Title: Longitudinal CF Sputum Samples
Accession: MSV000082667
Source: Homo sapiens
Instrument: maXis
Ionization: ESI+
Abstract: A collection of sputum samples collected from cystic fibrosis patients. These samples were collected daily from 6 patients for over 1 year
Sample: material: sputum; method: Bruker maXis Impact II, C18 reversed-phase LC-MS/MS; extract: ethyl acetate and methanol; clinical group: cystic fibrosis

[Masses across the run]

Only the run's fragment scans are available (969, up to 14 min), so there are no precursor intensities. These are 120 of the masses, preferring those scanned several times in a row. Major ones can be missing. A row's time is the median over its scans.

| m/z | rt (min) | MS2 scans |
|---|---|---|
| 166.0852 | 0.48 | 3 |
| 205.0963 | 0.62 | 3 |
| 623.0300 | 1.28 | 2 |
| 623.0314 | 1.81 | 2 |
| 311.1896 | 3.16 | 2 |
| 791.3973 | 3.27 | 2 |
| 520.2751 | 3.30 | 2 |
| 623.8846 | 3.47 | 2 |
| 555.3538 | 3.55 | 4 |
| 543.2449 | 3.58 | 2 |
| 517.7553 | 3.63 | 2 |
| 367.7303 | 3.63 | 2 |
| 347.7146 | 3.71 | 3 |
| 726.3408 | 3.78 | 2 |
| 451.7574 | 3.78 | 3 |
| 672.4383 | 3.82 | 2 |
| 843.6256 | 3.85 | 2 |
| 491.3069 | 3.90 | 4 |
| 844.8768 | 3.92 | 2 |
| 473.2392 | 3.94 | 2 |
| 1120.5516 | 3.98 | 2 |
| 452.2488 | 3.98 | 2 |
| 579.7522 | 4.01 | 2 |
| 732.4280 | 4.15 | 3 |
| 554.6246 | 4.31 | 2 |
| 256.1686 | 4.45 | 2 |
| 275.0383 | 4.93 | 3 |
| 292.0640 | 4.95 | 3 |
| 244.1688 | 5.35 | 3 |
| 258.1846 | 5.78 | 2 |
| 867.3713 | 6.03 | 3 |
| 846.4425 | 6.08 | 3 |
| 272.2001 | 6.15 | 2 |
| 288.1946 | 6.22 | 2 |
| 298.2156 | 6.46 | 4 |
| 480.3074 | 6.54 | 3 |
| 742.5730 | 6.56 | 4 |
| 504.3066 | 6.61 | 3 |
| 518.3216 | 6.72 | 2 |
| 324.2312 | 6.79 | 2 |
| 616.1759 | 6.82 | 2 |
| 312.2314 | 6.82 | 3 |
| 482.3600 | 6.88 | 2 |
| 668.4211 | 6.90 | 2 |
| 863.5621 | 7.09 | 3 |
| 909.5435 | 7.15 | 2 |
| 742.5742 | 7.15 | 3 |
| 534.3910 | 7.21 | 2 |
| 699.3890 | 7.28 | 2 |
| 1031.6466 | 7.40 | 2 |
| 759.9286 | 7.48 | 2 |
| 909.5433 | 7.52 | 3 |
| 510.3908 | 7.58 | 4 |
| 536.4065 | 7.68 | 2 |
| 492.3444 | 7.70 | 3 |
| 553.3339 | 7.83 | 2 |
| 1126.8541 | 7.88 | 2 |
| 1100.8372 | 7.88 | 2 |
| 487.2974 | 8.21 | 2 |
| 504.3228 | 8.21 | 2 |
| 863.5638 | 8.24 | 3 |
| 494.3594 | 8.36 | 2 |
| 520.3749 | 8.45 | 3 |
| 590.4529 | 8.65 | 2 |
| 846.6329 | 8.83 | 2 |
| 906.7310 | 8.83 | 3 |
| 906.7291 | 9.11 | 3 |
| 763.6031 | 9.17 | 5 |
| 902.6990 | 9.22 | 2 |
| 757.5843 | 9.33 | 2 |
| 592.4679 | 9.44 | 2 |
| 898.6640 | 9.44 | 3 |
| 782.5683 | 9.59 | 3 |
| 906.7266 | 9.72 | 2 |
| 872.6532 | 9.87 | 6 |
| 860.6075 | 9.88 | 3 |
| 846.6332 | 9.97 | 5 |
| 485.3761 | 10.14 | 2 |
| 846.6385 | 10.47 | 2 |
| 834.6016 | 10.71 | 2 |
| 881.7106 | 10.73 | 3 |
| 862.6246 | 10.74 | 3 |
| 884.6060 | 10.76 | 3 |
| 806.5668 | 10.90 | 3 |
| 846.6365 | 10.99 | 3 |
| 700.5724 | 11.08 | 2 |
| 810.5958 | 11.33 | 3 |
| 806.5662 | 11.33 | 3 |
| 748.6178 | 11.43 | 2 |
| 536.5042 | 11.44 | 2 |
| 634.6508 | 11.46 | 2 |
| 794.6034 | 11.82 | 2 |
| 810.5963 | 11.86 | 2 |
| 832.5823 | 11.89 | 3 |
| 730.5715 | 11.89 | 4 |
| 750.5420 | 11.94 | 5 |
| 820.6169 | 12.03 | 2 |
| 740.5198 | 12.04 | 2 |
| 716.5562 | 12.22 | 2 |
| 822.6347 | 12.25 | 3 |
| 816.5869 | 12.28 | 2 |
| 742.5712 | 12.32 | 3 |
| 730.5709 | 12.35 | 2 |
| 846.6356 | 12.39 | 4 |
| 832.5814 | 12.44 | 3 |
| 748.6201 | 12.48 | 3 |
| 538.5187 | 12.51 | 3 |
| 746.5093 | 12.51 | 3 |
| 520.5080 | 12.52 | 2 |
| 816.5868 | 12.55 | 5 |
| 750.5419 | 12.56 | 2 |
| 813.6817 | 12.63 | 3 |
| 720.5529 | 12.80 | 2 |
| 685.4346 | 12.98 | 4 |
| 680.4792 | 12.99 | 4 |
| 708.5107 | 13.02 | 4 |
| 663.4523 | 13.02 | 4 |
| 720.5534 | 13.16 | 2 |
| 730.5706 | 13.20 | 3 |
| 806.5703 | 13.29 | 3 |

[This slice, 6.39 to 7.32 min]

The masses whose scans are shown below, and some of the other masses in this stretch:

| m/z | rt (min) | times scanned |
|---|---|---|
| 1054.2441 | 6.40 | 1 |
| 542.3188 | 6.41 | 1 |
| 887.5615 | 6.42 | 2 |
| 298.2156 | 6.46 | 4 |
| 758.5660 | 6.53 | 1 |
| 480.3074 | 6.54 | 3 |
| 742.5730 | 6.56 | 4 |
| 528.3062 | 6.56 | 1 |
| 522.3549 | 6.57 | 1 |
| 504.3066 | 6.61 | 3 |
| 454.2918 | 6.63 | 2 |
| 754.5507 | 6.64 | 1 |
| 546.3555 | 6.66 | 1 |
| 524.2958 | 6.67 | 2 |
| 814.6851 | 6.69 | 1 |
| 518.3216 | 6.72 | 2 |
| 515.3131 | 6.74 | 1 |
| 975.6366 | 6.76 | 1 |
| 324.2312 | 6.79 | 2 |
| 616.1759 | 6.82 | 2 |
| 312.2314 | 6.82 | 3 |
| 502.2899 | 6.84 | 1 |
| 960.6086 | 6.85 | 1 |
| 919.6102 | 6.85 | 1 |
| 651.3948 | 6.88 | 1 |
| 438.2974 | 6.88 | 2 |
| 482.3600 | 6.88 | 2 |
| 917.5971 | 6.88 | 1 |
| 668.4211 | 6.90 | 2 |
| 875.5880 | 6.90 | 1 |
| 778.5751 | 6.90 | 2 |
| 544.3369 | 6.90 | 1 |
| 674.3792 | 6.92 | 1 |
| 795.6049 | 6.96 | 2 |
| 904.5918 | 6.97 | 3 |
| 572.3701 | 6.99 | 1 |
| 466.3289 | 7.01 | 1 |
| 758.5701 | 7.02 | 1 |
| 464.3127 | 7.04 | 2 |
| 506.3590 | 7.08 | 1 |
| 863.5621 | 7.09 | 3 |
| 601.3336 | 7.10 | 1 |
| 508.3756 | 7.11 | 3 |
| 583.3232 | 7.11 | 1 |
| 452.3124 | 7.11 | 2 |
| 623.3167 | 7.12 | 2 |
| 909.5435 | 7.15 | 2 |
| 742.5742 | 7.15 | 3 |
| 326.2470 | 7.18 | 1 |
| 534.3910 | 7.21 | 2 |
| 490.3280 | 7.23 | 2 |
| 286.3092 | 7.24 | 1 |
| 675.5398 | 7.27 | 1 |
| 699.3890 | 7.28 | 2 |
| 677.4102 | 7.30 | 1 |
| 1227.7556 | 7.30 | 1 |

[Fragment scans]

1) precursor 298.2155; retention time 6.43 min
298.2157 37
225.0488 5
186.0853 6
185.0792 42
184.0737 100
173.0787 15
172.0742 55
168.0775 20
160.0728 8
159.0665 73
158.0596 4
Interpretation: Ranked ion formulas (unconfirmed): C20H28NO+ 0.87. The first would be C20H27NO as [M+H]+. Assuming C20H28NO+: fragment formulas: 172.0742 C11H10NO+, 158.0596 C10H8NO+. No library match.

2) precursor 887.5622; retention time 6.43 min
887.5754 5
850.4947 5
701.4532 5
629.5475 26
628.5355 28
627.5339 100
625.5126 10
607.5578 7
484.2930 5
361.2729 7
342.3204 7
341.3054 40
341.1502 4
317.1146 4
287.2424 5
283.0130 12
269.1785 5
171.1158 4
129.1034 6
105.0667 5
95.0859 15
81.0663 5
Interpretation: Best ion formula, uncertain: C47H84O13P+.

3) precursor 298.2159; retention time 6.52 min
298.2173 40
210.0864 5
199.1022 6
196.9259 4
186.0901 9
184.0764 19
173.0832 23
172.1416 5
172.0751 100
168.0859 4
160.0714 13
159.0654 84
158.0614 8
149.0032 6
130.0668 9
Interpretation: Likely formula C20H27NO ([M+H]+, ion C20H28NO+). Likely class: Quinolines and derivatives. This scan alone may not settle the call.
Peaks: m/z 172.0751 C11H10NO+; m/z 173.0832 C11H11NO+•; m/z 186.0901 C12H12NO+; m/z 298.2173 C20H28NO+ (precursor)
Ranked candidates for C20H27NO [M+H]+: 2-[(E)-undec-1-enyl]-1H-quinolin-4-one, CCCCCCCCCC=Cc1cc(O)c2ccccc2n1, p=39%; 2-octyl-1-prop-1-enylquinolin-4-one, CC=Cn1c(CCCCCCCC)cc(=O)c2ccccc21, p=3%; none of these, p=58%

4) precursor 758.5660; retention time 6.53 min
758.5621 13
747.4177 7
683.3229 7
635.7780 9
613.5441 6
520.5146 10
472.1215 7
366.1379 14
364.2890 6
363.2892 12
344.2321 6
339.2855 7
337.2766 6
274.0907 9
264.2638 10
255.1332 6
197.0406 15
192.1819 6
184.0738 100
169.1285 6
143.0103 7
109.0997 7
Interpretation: Likely formula C42H80NO8P ([M+H]+, ion C42H81NO8P+).
Peaks: m/z 109.0997 C8H13+; m/z 143.0103 C2H8O5P+; m/z 255.1332 C10H24O5P+; m/z 339.2855 C21H39O3+; m/z 344.2321 C18H35NO3P+; m/z 363.2892 C26H37N+•; m/z 758.5621 C42H81NO8P+ (precursor)

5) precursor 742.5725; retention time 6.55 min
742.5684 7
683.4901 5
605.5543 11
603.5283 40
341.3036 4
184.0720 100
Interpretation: Tentatively the lipid PC O-34:3 (C42H80NO7P, [M+H]+). This scan alone may not settle the call.
Peaks: m/z 341.3036 C21H41O3+; m/z 603.5283 C39H71O4+; m/z 742.5684 C42H81NO7P+ (precursor)

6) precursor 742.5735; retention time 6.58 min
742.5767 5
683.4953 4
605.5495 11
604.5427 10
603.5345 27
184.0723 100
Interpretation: Likely formula C42H80NO7P ([M+H]+, ion C42H81NO7P+).
Peaks: m/z 605.5495 C39H73O4+; m/z 683.4953 C39H72O7P+; m/z 742.5767 C42H81NO7P+ (precursor)

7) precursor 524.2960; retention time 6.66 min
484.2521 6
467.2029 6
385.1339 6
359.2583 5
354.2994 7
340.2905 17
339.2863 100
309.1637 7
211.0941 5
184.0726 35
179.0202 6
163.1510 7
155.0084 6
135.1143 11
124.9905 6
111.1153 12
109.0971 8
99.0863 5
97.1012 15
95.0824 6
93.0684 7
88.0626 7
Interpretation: Likely formula C24H46NO9P ([M+H]+, ion C24H47NO9P+).
Peaks: m/z 93.0684 C7H9+; m/z 97.1012 C7H13+; m/z 111.1153 C8H15+; m/z 155.0084 C3H8O5P+; m/z 211.0941 C11H15O4+; m/z 339.2863 C21H39O3+; m/z 354.2994 C21H40NO3+

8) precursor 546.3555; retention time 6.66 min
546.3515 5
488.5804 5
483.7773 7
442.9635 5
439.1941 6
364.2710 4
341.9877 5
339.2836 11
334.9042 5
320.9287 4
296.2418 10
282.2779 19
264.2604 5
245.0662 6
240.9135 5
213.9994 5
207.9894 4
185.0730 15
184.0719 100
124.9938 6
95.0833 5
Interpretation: The ion is C28H53NO7P+.
Peaks: m/z 282.2779 C18H36NO+; m/z 546.3515 C28H53NO7P+ (precursor)

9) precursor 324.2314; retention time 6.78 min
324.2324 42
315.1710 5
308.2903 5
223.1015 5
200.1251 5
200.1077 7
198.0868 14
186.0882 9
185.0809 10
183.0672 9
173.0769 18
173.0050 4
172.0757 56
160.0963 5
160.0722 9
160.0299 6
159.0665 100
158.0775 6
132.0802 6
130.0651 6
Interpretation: The ion is C22H30NO+. This scan alone may not settle the call.
Peaks: m/z 130.0651 C9H8N+; m/z 132.0802 C9H10N+; m/z 159.0665 C10H9NO+•; m/z 324.2324 C22H30NO+ (precursor)

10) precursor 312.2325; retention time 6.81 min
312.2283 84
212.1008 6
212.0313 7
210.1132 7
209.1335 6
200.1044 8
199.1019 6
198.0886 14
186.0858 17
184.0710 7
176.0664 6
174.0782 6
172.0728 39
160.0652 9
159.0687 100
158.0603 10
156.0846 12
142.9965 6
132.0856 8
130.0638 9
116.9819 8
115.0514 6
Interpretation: Best ion formula, uncertain: C21H30NO+. This scan alone may not settle the call.

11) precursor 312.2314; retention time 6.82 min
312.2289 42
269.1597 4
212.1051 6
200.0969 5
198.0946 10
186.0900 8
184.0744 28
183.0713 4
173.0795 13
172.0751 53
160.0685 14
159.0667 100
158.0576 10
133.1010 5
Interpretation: Likely formula C21H29NO ([M+H]+, ion C21H30NO+). This scan alone may not settle the call.
Peaks: m/z 133.1010 C10H13+; m/z 159.0667 C10H9NO+•; m/z 172.0751 C11H10NO+; m/z 186.0900 C12H12NO+; m/z 212.1051 C14H14NO+; m/z 312.2289 C21H30NO+ (precursor)

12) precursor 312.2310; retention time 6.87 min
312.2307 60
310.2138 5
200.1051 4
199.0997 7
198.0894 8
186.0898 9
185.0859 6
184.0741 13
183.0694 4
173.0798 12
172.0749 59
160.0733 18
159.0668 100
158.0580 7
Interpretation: Likely formula C21H29NO ([M+H]+, ion C21H30NO+).
Peaks: m/z 158.0580 C10H8NO+; m/z 159.0668 C10H9NO+•; m/z 172.0749 C11H10NO+; m/z 186.0898 C12H12NO+; m/z 198.0894 C13H12NO+; m/z 200.1051 C13H14NO+; m/z 312.2307 C21H30NO+ (precursor)
Ranked candidates for C21H29NO [M+H]+: 2-(3'-(2'-hexylcyclopropyl)propyl)-4-hydroxyquinoline, CCCCCCC1CC1CCCc1cc(=O)c2ccccc2[nH]1, p=8%; CCCCCCCCCC=CCc1cc(=O)c2ccccc2[nH]1 (in silico), p=7%; none of these, p=85%

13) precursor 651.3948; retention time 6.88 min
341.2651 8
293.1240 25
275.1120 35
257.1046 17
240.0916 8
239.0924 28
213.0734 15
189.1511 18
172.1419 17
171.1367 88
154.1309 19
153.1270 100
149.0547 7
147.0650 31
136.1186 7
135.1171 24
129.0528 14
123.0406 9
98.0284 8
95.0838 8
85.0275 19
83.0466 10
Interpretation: Likely formula C32H58O13 ([M+H]+, ion C32H59O13+).
Peaks: m/z 85.0275 C4H5O2+; m/z 129.0528 C6H9O3+; m/z 147.0650 C6H11O4+; m/z 153.1270 C10H17O+; m/z 171.1367 C10H19O2+; m/z 213.0734 C10H13O5+; m/z 275.1120 C12H19O7+; m/z 341.2651 C20H37O4+
Ranked candidates for C32H58O13 [M+H]+: Rha-Rha-C10-C10, CCCCCCCC(CC(=O)O)OC(=O)CC(CCCCCCC)OC1OC(C)C(O)C(O)C1OC1OC(C)C(O)C(O)C1O, p=49%; CCCCCCCC(CC(=O)O)OC(=O)CC(CCCCCCC)OC1OC(C)C(O)C(OC2OC(C)C(O)C(O)C2O)C1O, p=8%; none of these, p=43%

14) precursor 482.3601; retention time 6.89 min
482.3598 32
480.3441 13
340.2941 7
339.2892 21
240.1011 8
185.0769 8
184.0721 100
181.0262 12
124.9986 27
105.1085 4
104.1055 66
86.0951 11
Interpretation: Likely the lipid LPC O-16:0 (C24H52NO6P, [M+H]+).
Peaks: m/z 86.0951 C5H12N+; m/z 104.1055 C5H14NO+; m/z 124.9986 C2H6O4P+; m/z 482.3598 C24H53NO6P+ (precursor)

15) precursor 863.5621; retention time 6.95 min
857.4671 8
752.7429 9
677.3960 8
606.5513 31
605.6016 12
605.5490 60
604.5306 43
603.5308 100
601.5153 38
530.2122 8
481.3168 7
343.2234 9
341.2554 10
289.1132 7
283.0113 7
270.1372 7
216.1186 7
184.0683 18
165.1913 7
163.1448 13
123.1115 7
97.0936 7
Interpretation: Likely formula C45H83O13P ([M+H]+, ion C45H84O13P+).
Peaks: m/z 601.5153 C39H69O4+; m/z 603.5308 C39H71O4+; m/z 605.5490 C39H73O4+; m/z 677.3960 C34H62O11P+

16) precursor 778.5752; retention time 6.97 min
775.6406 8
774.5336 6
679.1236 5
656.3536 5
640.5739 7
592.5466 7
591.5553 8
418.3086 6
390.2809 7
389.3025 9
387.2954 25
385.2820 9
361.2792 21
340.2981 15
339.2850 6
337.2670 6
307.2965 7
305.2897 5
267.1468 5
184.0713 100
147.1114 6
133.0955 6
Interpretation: Best ion formula, uncertain: C45H81NO7P+.
Peaks: m/z 307.2965 C21H39O+; m/z 339.2850 C21H39O3+; m/z 340.2981 C24H38N+; m/z 385.2820 C22H42O3P+; m/z 389.3025 C25H41O3+; m/z 418.3086 C29H40NO+

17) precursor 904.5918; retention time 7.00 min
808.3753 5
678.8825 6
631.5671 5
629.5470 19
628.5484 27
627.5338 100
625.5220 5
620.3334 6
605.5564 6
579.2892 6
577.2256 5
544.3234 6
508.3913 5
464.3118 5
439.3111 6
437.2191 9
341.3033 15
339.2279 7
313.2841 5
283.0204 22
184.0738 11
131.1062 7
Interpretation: Best ion formula, uncertain: C47H87NO13P+. This scan alone may not settle the call.
Peaks: m/z 131.1062 C7H15O2+; m/z 341.3033 C21H41O3+; m/z 437.2191 C27H34O3P+; m/z 544.3234 C24H51NO10P+; m/z 579.2892 C27H48O11P+; m/z 605.5564 C36H78O4P+; m/z 620.3334 C26H55NO13P+; m/z 628.5484 C37H74NO6+; m/z 629.5470 C41H73O4+

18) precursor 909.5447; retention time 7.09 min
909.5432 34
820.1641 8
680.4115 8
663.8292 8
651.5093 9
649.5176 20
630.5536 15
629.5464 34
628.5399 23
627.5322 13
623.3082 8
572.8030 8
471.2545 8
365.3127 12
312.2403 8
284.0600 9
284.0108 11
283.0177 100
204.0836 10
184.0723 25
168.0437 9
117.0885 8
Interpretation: Likely the lipid PI 38:4 (C47H83O13P, [M+Na]+).
Peaks: m/z 627.5322 C41H71O4+; m/z 628.5399 C41H72O4+•; m/z 909.5432 C47H83NaO13P+ (precursor)

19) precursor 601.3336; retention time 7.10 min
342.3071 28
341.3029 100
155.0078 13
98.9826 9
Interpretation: Likely the lipid LPI 18:0 (C27H53O12P, [M+H]+). This scan alone may not settle the call.
Peaks: m/z 98.9826 H4O4P+; m/z 341.3029 C21H41O3+

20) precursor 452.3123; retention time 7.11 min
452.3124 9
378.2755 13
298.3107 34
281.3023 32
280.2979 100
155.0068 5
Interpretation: Best ion formula, uncertain: C22H47NO6P+. This scan alone may not settle the call.
Peaks: m/z 280.2979 C19H38N+; m/z 378.2755 C19H41NO4P+; m/z 452.3124 C22H47NO6P+ (precursor)

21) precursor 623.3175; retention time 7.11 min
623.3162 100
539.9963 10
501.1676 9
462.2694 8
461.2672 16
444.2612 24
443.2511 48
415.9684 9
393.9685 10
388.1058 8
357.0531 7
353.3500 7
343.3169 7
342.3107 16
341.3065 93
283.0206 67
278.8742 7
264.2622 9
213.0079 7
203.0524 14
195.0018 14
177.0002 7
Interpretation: Elutes with scan 19, and the two masses fit one molecule, C27H53O12P, as [M+H]+ there and [M+Na]+ here. So this ion is probably C27H53NaO12P+.

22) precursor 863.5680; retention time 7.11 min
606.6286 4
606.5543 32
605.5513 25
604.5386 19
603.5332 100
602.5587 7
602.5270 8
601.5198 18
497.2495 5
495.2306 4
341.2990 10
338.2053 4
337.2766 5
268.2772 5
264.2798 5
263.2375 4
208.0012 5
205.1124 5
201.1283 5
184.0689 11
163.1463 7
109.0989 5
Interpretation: Tentatively the lipid PI 36:2 (C45H83O13P, [M+H]+). This scan alone may not settle the call.
Peaks: m/z 163.1463 C12H19+; m/z 495.2306 C22H40O10P+; m/z 497.2495 C22H42O10P+; m/z 603.5332 C39H71O4+

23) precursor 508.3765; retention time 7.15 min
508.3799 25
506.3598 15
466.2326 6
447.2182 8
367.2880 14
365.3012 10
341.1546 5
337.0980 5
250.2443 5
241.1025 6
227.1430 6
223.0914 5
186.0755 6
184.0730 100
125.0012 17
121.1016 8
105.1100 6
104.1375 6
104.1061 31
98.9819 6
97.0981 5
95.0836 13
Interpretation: Likely formula C26H54NO6P ([M+H]+, ion C26H55NO6P+). Likely class: Glycerophospholipids.
Peaks: m/z 104.1061 C5H14NO+; m/z 365.3012 C23H41O3+

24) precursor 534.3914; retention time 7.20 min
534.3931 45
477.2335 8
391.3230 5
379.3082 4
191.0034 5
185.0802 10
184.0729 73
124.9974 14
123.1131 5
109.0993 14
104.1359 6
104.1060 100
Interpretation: Tentatively the lipid LPC O-20:2 (C28H56NO6P, [M+H]+). This scan alone may not settle the call.
Peaks: m/z 104.1060 C5H14NO+; m/z 534.3931 C28H57NO6P+ (precursor)

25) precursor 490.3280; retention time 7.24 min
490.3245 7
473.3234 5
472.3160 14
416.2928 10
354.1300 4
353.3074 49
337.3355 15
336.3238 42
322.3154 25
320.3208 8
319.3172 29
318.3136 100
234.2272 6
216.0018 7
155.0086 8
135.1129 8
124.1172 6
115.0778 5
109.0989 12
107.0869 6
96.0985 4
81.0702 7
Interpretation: Tentatively the lipid LPE O-20:3 (C25H48NO6P, [M+H]+). This scan alone may not settle the call.
Peaks: m/z 81.0702 C6H9+; m/z 155.0086 C3H8O5P+; m/z 318.3136 C22H40N+; m/z 336.3238 C22H42NO+; m/z 472.3160 C25H47NO5P+; m/z 490.3245 C25H49NO6P+ (precursor)

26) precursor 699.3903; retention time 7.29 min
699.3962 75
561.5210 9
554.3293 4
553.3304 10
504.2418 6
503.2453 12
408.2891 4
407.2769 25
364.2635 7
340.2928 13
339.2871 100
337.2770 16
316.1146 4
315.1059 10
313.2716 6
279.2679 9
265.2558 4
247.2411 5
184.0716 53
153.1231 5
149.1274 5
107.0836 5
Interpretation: Losses from the precursor: C6H10O4 to 553.3304. Ranked ion formulas (unconfirmed): C41H52FN4O5+ 0.41. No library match.

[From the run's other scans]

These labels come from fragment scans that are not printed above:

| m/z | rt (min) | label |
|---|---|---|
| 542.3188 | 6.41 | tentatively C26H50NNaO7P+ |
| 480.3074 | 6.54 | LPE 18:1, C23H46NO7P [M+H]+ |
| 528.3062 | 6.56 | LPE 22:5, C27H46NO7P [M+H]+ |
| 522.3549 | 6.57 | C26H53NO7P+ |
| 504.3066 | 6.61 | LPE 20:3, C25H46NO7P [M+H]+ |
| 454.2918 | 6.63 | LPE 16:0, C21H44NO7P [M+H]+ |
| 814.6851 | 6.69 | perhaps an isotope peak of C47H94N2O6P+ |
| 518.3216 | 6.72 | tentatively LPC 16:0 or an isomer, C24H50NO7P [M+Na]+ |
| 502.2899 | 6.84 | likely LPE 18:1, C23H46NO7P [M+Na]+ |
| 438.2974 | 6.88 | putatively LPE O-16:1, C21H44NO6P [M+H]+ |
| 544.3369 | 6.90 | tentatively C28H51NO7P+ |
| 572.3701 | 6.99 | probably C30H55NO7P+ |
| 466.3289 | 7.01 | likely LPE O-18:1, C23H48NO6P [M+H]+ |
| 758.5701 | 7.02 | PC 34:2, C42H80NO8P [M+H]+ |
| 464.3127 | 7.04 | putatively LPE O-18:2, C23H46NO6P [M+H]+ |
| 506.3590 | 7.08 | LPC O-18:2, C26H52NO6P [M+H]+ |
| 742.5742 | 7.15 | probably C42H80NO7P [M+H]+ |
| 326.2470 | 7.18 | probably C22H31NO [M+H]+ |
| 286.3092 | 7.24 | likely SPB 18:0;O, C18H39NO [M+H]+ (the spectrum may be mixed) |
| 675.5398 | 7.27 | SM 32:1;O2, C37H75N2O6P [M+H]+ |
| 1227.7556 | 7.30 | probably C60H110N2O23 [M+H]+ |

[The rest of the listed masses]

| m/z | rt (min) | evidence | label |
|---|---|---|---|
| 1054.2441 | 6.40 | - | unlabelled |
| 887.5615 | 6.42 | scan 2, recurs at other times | tentatively C47H84O13P+ (perhaps background, or a peak's tail) |
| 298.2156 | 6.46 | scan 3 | probably C20H27NO [M+H]+ |
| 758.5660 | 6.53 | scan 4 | probably C42H80NO8P [M+H]+ |
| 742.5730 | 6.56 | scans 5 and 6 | tentatively PC O-34:3, C42H80NO7P [M+H]+ |
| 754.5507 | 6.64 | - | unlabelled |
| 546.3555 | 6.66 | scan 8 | C28H53NO7P+ |
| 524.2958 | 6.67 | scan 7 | probably C24H46NO9P [M+H]+ |
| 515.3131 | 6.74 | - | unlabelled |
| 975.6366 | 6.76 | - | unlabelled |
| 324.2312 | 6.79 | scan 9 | probably C22H30NO+ |
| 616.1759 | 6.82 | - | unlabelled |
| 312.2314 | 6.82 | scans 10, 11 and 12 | probably C21H29NO [M+H]+ |
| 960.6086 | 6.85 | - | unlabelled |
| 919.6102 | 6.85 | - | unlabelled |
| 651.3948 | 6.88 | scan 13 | probably C32H58O13 [M+H]+ |
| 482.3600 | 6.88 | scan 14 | likely LPC O-16:0, C24H52NO6P [M+H]+ |
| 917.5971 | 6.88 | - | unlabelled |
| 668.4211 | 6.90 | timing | probably [M+NH4]+ of the molecule that gives 651.3948 (C32H58O13) |
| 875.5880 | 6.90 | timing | probably [2M+H]+ of the molecule that gives 438.2974 (putatively LPE O-16:1) |
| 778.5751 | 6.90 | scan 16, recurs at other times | tentatively C45H81NO7P+ (perhaps background, or a peak's tail) |
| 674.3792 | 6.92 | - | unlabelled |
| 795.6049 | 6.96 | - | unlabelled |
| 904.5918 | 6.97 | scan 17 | tentatively C47H87NO13P+ |
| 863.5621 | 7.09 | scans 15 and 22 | tentatively PI 36:2, C45H83O13P [M+H]+ |
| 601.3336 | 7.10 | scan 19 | likely LPI 18:0, C27H53O12P [M+H]+ |
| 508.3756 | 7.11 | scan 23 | probably C26H54NO6P [M+H]+ |
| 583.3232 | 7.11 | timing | probably [M+H-H2O]+ of the molecule that gives 601.3336 (likely LPI 18:0) |
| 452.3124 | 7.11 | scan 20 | tentatively C22H47NO6P+ |
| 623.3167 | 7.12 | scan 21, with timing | probably [M+Na]+ of the molecule that gives 601.3336 (likely LPI 18:0) |
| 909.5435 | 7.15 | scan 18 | likely PI 38:4, C47H83O13P [M+Na]+ |
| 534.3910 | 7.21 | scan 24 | tentatively LPC O-20:2, C28H56NO6P [M+H]+ |
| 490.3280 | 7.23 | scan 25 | tentatively LPE O-20:3, C25H48NO6P [M+H]+ |
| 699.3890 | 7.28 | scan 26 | unlabelled |
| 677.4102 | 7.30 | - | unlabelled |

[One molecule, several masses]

- At 6.88 min, 2 masses probably come from one molecule, C32H58O13: 651.3948 [M+H]+ and 668.4211 [M+NH4]+.
- At 6.88 min, 2 masses probably come from one molecule, putatively LPE O-16:1 (C21H44NO6P): 438.2974 [M+H]+ and 875.5880 [2M+H]+.
- At 7.10 min, 3 masses probably come from one molecule, likely LPI 18:0 (C27H53O12P): 601.3336 [M+H]+, 623.3167 [M+Na]+ and 583.3232 [M+H-H2O]+.